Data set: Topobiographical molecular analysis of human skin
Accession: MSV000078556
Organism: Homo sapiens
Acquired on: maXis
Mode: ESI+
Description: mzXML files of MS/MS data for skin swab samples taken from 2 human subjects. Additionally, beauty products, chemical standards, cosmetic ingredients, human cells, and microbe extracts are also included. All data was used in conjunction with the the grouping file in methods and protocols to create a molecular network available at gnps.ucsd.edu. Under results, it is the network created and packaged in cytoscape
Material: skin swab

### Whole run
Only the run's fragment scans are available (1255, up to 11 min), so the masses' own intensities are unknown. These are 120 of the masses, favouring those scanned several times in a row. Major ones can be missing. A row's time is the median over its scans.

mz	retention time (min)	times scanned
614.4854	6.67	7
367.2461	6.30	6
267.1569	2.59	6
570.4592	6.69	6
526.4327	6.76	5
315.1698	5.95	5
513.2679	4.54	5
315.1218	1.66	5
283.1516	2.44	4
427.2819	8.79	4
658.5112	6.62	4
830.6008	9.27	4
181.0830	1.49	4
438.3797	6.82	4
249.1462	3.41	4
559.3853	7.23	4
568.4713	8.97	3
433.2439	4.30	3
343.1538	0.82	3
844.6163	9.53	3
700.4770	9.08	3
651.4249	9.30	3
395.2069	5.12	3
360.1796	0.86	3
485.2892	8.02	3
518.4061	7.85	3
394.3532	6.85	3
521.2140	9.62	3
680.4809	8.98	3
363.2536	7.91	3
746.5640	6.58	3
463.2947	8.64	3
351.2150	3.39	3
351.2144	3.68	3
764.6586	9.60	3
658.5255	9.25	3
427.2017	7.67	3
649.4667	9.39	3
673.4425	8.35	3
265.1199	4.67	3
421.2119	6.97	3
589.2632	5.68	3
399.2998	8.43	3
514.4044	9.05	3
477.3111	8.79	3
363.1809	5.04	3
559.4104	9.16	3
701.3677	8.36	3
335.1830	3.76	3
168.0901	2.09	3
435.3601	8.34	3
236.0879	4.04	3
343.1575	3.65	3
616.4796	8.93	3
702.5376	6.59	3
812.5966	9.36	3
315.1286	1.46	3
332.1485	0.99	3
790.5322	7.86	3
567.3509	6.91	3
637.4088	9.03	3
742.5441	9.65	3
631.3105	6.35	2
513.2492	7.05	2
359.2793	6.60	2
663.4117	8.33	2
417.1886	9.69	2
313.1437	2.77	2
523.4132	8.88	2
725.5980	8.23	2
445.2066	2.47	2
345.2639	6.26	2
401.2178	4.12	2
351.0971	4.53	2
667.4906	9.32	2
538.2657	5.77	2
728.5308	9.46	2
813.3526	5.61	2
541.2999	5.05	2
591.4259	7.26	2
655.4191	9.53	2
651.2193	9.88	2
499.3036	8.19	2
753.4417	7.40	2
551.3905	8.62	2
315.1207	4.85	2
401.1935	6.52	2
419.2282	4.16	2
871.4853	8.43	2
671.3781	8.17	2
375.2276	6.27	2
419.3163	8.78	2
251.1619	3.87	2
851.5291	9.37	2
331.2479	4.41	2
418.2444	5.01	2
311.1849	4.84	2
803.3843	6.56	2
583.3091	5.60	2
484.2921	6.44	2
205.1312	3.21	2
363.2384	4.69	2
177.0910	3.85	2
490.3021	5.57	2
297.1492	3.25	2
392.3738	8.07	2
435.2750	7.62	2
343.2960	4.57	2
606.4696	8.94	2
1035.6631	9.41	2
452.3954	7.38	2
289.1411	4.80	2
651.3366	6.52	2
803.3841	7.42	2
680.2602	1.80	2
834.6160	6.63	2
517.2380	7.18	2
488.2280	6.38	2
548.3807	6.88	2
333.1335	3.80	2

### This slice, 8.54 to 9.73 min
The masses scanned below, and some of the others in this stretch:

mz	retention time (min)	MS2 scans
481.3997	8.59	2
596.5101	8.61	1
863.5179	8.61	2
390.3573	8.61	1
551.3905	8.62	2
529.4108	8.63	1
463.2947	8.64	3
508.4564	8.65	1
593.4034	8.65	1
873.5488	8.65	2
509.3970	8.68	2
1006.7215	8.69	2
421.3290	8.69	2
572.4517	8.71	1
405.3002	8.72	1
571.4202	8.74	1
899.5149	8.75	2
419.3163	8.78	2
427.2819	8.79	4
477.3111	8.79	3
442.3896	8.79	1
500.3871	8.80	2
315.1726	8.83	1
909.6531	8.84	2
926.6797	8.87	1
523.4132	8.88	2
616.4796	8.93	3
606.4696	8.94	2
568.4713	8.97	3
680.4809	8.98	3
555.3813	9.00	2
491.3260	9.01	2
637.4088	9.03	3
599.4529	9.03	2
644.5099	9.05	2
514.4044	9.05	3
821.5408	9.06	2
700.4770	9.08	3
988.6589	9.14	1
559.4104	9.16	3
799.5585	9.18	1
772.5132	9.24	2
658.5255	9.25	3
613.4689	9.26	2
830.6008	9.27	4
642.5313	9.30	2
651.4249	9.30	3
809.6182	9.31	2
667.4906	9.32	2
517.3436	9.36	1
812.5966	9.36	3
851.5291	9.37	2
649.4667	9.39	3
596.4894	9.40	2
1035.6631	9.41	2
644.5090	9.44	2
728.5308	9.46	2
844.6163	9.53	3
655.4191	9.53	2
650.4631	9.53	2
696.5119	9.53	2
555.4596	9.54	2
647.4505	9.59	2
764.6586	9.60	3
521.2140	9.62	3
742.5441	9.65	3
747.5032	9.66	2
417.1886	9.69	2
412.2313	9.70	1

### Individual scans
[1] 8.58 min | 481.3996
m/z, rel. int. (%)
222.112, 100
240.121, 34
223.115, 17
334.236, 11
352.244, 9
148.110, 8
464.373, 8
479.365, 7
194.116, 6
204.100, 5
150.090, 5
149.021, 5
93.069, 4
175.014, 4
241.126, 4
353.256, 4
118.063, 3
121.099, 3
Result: Ion C28H53N2O4+, likely [M+NH4]+ of C28H49NO4; structure open. (p = 0.78). Class: Fatty Acyls. A better scan would help confirm this.
Fragment ions:
  464.373 = C28H50NO4+
  352.244 = C20H34NO4+
  240.121 = C12H18NO4+
  222.112 = C12H16NO3+
  204.100 = C12H14NO2+
  194.116 = C11H16NO2+
  150.090 = C9H12NO+
  149.021 = C8H5O3+
  148.110 = C10H14N+

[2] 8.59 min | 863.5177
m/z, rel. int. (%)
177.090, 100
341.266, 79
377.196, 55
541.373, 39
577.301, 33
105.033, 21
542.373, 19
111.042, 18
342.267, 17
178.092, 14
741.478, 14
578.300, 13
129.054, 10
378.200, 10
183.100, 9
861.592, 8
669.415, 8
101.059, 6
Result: Ion formula probably C47H75O14+. This ion alone may not settle the call. (p = 0.72).
Fragment ions:
  741.478 = C40H69O12+
  669.415 = C36H61O11+
  577.301 = C31H45O10+
  541.373 = C30H53O8+
  377.196 = C21H29O6+
  341.266 = C20H37O4+
  183.100 = C10H15O3+
  177.090 = C11H13O2+
  129.054 = C6H9O3+
  111.042 = C6H7O2+
  105.033 = C7H5O+
  101.059 = C5H9O2+

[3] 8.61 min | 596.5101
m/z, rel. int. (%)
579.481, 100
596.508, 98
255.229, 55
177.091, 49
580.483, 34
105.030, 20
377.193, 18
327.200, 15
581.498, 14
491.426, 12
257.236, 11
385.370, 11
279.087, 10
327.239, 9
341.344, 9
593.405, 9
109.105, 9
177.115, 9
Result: Ion C32H70NO8+, likely [M+NH4]+ of C32H66O8; structure open. (p = 0.88). Class: Organooxygen compounds. A better scan would help confirm this.
Fragment ions:
  596.508 = C32H70NO8+ precursor
  579.481 = C32H67O8+
  491.426 = C28H59O6+
  327.200 = C14H31O8+
  255.229 = C16H31O2+
  177.091 = C11H13O2+
Possible structures for C32H66O8 [M+NH4]+ (probability):
  CCCCCCCCCCCCCCCCCCOCCOCCOCCOCCOCCOCCOCCO 0.38
  other 0.62

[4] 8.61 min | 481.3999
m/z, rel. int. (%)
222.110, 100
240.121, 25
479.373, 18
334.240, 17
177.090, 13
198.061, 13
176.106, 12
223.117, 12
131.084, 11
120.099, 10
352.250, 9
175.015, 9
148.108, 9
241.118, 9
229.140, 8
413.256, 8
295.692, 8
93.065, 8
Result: Ion formula probably C28H53N2O4+. A better scan would help confirm this. (p = 0.77).
Fragment ions:
  240.121 = C12H18NO4+
  229.140 = C12H21O4+
  222.110 = C12H16NO3+
  177.090 = C11H13O2+
  176.106 = C11H14NO+
  131.084 = C10H11+
  120.099 = C5H14NO2+
  93.065 = C2H9N2O2+

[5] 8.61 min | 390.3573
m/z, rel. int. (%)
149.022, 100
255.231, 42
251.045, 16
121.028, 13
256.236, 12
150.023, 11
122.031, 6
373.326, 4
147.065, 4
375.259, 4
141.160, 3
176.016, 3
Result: The ion is C22H48NO4+.

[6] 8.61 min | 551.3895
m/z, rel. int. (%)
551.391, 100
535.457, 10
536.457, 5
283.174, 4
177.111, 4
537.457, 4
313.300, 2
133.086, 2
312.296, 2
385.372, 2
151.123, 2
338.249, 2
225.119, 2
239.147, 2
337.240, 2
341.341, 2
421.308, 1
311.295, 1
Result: The ion is C30H56NaO7+. This ion alone may not settle the call.

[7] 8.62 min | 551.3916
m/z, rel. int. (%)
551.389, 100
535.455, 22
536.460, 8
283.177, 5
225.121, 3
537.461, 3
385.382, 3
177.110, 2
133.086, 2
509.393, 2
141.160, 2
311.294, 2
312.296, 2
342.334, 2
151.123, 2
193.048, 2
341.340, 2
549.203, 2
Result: The ion is C30H56NaO7+. This ion alone may not settle the call.

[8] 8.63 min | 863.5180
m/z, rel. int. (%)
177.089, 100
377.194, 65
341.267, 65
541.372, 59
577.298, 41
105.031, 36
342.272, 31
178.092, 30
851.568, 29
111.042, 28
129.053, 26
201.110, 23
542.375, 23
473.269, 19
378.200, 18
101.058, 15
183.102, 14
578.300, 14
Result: Ion formula probably C47H75O14+. This ion alone may not settle the call. (p = 0.64).
Fragment ions:
  577.298 = C31H45O10+
  541.372 = C30H53O8+
  377.194 = C21H29O6+
  341.267 = C20H37O4+
  201.110 = C10H17O4+
  183.102 = C10H15O3+
  177.089 = C11H13O2+
  129.053 = C6H9O3+
  111.042 = C6H7O2+
  101.058 = C5H9O2+

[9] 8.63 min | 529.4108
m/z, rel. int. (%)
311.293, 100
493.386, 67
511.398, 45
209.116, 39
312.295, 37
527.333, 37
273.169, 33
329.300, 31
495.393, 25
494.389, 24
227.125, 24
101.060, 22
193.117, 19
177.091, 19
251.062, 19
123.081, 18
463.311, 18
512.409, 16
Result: Ion formula probably C30H57O7+. (p = 0.58).
Fragment ions:
  511.398 = C30H55O6+
  493.386 = C30H53O5+
  329.300 = C20H41O3+
  311.293 = C20H39O2+
  273.169 = C14H25O5+
  227.125 = C12H19O4+
  209.116 = C12H17O3+
  177.091 = C11H13O2+
  123.081 = C8H11O+
  101.060 = C5H9O2+
Possible structures for C30H56O7 [M+H]+ (probability):
  Cryptocaryol A, CCCCCCCCCCCCCCCC(O)CC(O)CC(O)CC(O)CC(O)CC1CC=CC(=O)O1 0.38
  CCC(C)C(C(C)C)C(C(=O)O)C(O)(C(=O)O)C(C(=O)O)(C(C(C)C)C(C)CC)C(C(C)C)C(C)CC 0.04
  other 0.58

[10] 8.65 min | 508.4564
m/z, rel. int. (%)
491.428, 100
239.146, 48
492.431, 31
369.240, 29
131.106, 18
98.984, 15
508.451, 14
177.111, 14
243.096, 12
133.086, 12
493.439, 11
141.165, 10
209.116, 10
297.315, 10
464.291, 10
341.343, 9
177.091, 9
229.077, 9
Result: Tentatively 2-[2-[2-[2-(2-octadecoxyethoxy)ethoxy]ethoxy]ethoxy]ethanol, CCCCCCCCCCCCCCCCCCOCCOCCOCCOCCOCCO or a related isomer (C28H58O6, [M+NH4]+). A better scan would help confirm this. (p = 0.50).
Fragment ions:
  508.451 = C28H62NO6+ precursor
  491.428 = C28H59O6+
  239.146 = C10H23O6+
  141.165 = C10H21+
  131.106 = C7H15O2+
Possible structures for C28H58O6 [M+NH4]+ (probability):
  2-[2-[2-[2-(2-octadecoxyethoxy)ethoxy]ethoxy]ethoxy]ethanol, CCCCCCCCCCCCCCCCCCOCCOCCOCCOCCOCCO 0.40
  other 0.60

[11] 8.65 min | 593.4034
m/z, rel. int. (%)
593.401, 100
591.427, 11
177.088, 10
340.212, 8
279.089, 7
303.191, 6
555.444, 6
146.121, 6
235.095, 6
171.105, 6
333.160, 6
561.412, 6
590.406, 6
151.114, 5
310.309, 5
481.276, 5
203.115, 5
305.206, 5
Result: Ion formula probably C32H58NaO8+. This ion alone may not settle the call.

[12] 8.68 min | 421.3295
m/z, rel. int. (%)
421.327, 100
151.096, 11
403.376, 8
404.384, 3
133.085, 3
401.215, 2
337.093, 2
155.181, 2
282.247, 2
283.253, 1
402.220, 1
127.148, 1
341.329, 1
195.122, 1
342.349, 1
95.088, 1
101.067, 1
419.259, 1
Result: The ion is C24H46NaO4+. This ion alone may not settle the call.

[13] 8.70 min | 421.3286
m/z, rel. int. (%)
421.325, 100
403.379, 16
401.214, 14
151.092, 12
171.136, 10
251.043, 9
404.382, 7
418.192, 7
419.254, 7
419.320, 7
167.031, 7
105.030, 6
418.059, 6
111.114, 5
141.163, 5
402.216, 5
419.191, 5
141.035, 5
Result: Ion formula probably C24H46NaO4+. This ion alone may not settle the call.

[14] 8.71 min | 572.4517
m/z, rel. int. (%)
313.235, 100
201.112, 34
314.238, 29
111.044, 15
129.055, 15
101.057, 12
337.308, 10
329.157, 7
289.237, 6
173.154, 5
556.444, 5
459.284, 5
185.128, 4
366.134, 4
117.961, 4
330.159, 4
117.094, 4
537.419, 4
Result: Ion C32H62NO7+, likely [M+NH4]+ of C32H58O7; structure open. A better scan would help confirm this. (p = 0.89).
Fragment ions:
  337.308 = C22H41O2+
  313.235 = C18H33O4+
  289.237 = C16H33O4+
  201.112 = C10H17O4+
  173.154 = C10H21O2+
  129.055 = C6H9O3+
  111.044 = C6H7O2+

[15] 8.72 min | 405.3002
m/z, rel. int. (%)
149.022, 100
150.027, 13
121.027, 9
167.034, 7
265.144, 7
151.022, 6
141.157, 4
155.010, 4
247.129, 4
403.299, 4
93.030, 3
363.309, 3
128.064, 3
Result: Ion C25H41O4+, likely [M+H]+ of C25H40O4; structure open. (p = 0.89).
Fragment ions:
  265.144 = C15H21O4+
  167.034 = C8H7O4+
  149.022 = C8H5O3+
  121.027 = C7H5O2+
Possible structures for C25H40O4 [M+H]+ (probability):
  2-O-decan-2-yl 1-O-heptyl benzene-1,2-dicarboxylate, CCCCCCCCC(C)OC(=O)c1ccccc1C(=O)OCCCCCCC 0.08
  1-O-heptyl 2-O-(8-methylnonyl) benzene-1,2-dicarboxylate, CCCCCCCOC(=O)c1ccccc1C(=O)OCCCCCCCC(C)C 0.04
  other 0.88

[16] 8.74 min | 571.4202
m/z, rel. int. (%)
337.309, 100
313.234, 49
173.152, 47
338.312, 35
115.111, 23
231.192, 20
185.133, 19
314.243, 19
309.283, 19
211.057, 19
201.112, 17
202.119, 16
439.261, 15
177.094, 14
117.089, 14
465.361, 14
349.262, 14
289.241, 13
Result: Ion formula probably C32H59O8+. A better scan would help confirm this. (p = 0.71).
Fragment ions:
  337.309 = C22H41O2+
  313.234 = C18H33O4+
  231.192 = C13H27O3+
  211.057 = C10H11O5+
  201.112 = C10H17O4+
  185.133 = C14H17+
  173.152 = C10H21O2+
  117.089 = C6H13O2+
  115.111 = C7H15O+

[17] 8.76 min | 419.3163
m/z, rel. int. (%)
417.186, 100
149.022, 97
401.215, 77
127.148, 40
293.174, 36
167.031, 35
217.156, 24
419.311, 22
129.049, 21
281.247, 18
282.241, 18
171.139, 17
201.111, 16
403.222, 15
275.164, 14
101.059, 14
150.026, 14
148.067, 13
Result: Ion formula probably C26H43O4+. A better scan would help confirm this.

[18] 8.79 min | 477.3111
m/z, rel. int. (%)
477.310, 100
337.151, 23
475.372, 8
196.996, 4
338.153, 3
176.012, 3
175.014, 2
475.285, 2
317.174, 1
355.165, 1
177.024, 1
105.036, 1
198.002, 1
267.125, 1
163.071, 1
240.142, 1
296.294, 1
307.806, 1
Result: Ion C26H47NaO4P+, likely [M+Na]+ of C26H47O4P; structure open. (p = 0.90).
Fragment ions:
  477.310 = C26H47NaO4P+ precursor
  337.151 = C16H27NaO4P+
  196.996 = C6H7NaO4P+
Possible structures for C26H47O4P [M+Na]+ (probability):
  bis(8-methylnonyl) phenyl phosphate, CC(C)CCCCCCCOP(=O)(OCCCCCCCC(C)C)Oc1ccccc1 0.41
  didecyl phenyl phosphate, CCCCCCCCCCOP(=O)(OCCCCCCCCCC)Oc1ccccc1 0.22
  (4-hydroxyphenyl) bis(8-methylnonyl) phosphite, CC(C)CCCCCCCOP(OCCCCCCCC(C)C)Oc1ccc(O)cc1 0.05
  other 0.32

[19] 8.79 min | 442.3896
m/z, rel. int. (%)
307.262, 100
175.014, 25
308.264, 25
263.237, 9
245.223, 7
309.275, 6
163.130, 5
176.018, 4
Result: Ion C26H52NO4+, likely [M+NH4]+ of C26H48O4; structure open. Some main peaks are unassigned, so the spectrum may be mixed.

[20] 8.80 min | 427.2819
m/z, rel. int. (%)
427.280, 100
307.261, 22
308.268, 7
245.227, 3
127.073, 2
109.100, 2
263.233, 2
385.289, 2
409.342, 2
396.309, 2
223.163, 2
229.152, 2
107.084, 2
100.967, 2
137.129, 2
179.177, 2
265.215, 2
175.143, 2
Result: Elutes with scan 15, and the two masses fit one molecule, C25H40O4, as [M+H]+ there and [M+Na]+ here. So this ion is probably C25H40NaO4+.
Fragment ions:
  427.280 = C25H40NaO4+ precursor
  245.227 = C18H29+
  223.163 = C12H24NaO2+
  109.100 = C8H13+

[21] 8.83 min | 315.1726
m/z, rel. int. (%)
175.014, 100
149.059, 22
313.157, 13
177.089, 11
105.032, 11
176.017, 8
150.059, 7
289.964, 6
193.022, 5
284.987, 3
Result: Ion C16H28O4P+, likely [M+H]+ of C16H27O4P; structure open. (p = 0.77).
Fragment ions:
  175.014 = C6H8O4P+
  105.032 = C7H5O+
Possible structures for C16H27O4P [M+H]+ (probability):
  8-methylnonyl phenyl hydrogen phosphate, CC(C)CCCCCCCOP(=O)(O)Oc1ccccc1 0.22
  decyl phenyl hydrogen phosphate, CCCCCCCCCCOP(=O)(O)Oc1ccccc1 0.16
  (4-decylphenyl) dihydrogen phosphate, CCCCCCCCCCc1ccc(OP(=O)(O)O)cc1 0.06
  dipentyl phenyl phosphate, CCCCCOP(=O)(OCCCCC)Oc1ccccc1 0.03
  [2-(8-methylnonyl)phenyl] dihydrogen phosphate, CC(C)CCCCCCCc1ccccc1OP(=O)(O)O 0.03
  other 0.50

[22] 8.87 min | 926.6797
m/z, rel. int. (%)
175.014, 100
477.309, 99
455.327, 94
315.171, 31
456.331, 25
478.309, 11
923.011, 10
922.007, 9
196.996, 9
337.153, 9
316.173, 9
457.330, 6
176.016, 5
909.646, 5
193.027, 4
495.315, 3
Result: Comes out with scan 18, and the two masses fit one molecule, C26H47O4P, as [M+Na]+ there and [2M+NH4]+ here. That would make the ion C52H98NO8P2+.
Fragment ions:
  909.646 = C52H95O8P2+
  196.996 = CH11O7P2+
  175.014 = C6H8O4P+

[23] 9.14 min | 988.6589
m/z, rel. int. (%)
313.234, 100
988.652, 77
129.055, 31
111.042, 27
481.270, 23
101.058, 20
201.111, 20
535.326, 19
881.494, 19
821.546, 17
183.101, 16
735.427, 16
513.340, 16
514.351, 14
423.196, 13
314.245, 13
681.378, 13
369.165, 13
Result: Ion formula probably C52H94NO16+. This ion alone may not settle the call. (p = 0.73).
Fragment ions:
  988.652 = C52H94NO16+ precursor
  513.340 = C28H49O8+
  481.270 = C33H37O3+
  314.245 = C21H32NO+
  313.234 = C18H33O4+
  201.111 = C10H17O4+
  183.101 = C10H15O3+
  129.055 = C6H9O3+
  111.042 = C6H7O2+
  101.058 = C5H9O2+

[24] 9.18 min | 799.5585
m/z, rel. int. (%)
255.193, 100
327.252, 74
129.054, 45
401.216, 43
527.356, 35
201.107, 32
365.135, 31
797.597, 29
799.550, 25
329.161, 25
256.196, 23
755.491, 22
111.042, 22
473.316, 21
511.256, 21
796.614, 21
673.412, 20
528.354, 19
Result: Ion formula probably C44H79O12+. This ion alone may not settle the call. (p = 0.51).
Fragment ions:
  799.550 = C44H79O12+ precursor
  755.491 = C41H71O12+
  673.412 = C35H61O12+
  527.356 = C29H51O8+
  401.216 = C20H33O8+
  365.135 = C22H21O5+
  329.161 = C16H25O7+
  327.252 = C19H35O4+
  255.193 = C15H27O3+
  129.054 = C6H9O3+
  111.042 = C6H7O2+

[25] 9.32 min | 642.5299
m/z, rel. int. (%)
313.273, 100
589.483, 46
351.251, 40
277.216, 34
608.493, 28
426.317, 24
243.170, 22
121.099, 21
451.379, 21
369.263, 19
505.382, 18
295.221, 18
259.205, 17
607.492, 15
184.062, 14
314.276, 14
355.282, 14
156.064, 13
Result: Ion formula probably C37H72NO7+. (p = 0.59).
Fragment ions:
  607.492 = C37H67O6+
  589.483 = C37H65O5+
  451.379 = C28H51O4+
  426.317 = C24H44NO5+
  369.263 = C21H37O5+
  355.282 = C21H39O4+
  351.251 = C21H35O4+
  313.273 = C19H37O3+
  277.216 = C18H29O2+
  259.205 = C18H27O+
  243.170 = C17H23O+
  184.062 = C8H10NO4+
  156.064 = C7H10NO3+
  121.099 = C9H13+

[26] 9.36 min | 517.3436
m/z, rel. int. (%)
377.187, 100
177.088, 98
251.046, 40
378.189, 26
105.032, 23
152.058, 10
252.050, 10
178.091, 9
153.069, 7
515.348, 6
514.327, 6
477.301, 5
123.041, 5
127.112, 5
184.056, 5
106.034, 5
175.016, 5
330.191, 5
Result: Ion formula probably C31H50O4P+. (p = 0.67).
Fragment ions:
  377.187 = C21H30O4P+
  153.069 = C12H9+
  127.112 = C8H15O+
  105.032 = C7H5O+

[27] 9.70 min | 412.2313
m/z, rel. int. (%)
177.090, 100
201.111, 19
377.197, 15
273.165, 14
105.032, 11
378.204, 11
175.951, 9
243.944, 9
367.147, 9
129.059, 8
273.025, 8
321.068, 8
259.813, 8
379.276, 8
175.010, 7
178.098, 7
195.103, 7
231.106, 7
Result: Ion C21H34NO7+, likely [M+NH4]+ of C21H30O7; structure open. (p = 0.73).
Fragment ions:
  377.197 = C21H29O6+
  201.111 = C10H17O4+
  177.090 = C11H13O2+
  105.032 = C7H5O+

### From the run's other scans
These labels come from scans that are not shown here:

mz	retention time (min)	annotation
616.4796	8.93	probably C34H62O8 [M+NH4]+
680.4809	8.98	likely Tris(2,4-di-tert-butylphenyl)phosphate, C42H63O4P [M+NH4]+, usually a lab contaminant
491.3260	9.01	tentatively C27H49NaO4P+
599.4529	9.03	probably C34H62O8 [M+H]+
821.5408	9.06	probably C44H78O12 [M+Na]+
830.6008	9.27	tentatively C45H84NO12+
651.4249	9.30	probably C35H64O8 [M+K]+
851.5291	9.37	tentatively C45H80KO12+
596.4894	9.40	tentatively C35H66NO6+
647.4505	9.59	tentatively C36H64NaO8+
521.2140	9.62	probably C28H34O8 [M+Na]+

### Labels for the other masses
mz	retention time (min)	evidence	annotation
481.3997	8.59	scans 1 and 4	probably C28H49NO4 [M+NH4]+
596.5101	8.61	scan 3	probably C32H66O8 [M+NH4]+
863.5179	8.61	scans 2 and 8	tentatively C47H75O14+
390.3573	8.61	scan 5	probably C22H48NO4+
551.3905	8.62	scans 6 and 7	probably C30H56NaO7+
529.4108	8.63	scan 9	tentatively C30H57O7+
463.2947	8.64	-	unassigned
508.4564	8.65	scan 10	tentatively 2-[2-[2-[2-(2-octadecoxyethoxy)ethoxy]ethoxy]ethoxy]ethanol or an isomer, C28H58O6 [M+NH4]+, usually a lab contaminant
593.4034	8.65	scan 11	tentatively C32H58NaO8+
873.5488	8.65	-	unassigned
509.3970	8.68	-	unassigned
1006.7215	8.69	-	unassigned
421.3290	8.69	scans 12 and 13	probably C24H46NaO4+
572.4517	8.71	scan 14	probably C32H58O7 [M+NH4]+
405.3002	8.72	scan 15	probably C25H40O4 [M+H]+
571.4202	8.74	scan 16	tentatively C32H59O8+
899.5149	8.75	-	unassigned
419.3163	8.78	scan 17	tentatively C26H43O4+
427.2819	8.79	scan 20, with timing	probably [M+Na]+ of the molecule that gives 405.3002 (C25H40O4)
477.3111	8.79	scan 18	probably C26H47O4P [M+Na]+
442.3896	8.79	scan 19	probably C26H48O4 [M+NH4]+ (the spectrum may be mixed)
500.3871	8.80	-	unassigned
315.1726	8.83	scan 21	probably C16H27O4P [M+H]+
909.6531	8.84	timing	probably [2M+H]+ of the molecule that gives 477.3111 (C26H47O4P)
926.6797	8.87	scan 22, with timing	probably [2M+NH4]+ of the molecule that gives 477.3111 (C26H47O4P)
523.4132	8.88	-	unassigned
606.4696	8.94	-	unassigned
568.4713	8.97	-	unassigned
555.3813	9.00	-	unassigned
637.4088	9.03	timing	probably [M+K]+ of the molecule that gives 599.4529 (C34H62O8)
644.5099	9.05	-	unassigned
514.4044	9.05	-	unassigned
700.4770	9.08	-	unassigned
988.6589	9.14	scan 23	tentatively C52H94NO16+
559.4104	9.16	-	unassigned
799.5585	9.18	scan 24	tentatively C44H79O12+
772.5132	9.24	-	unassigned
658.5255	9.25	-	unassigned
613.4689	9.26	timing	probably [M+H]+ of the molecule that gives 651.4249 (C35H64O8)
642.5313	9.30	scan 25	tentatively C37H72NO7+
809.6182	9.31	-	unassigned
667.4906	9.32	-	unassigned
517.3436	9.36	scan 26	tentatively C31H50O4P+
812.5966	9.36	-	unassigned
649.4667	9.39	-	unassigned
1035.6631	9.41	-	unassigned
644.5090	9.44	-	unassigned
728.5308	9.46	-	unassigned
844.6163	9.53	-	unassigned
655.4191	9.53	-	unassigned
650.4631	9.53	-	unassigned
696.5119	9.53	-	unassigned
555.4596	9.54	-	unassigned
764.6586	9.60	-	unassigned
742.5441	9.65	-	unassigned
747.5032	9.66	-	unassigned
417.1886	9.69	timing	probably [M+Na]+ of the molecule that gives 412.2313 (C21H30O7)
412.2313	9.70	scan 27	probably C21H30O7 [M+NH4]+

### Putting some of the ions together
- At 8.72 min, 2 masses probably come from one molecule, C25H40O4: 405.3002 [M+H]+ and 427.2819 [M+Na]+.
- At 8.79 min, 3 masses probably come from one molecule, C26H47O4P: 477.3111 [M+Na]+, 909.6531 [2M+H]+ and 926.6797 [2M+NH4]+.
- At 9.03 min, 2 masses probably come from one molecule, C34H62O8: 599.4529 [M+H]+ and 637.4088 [M+K]+.
- At 9.30 min, 2 masses probably come from one molecule, C35H64O8: 651.4249 [M+K]+ and 613.4689 [M+H]+.
- At 9.70 min, 2 masses probably come from one molecule, C21H30O7: 412.2313 [M+NH4]+ and 417.1886 [M+Na]+.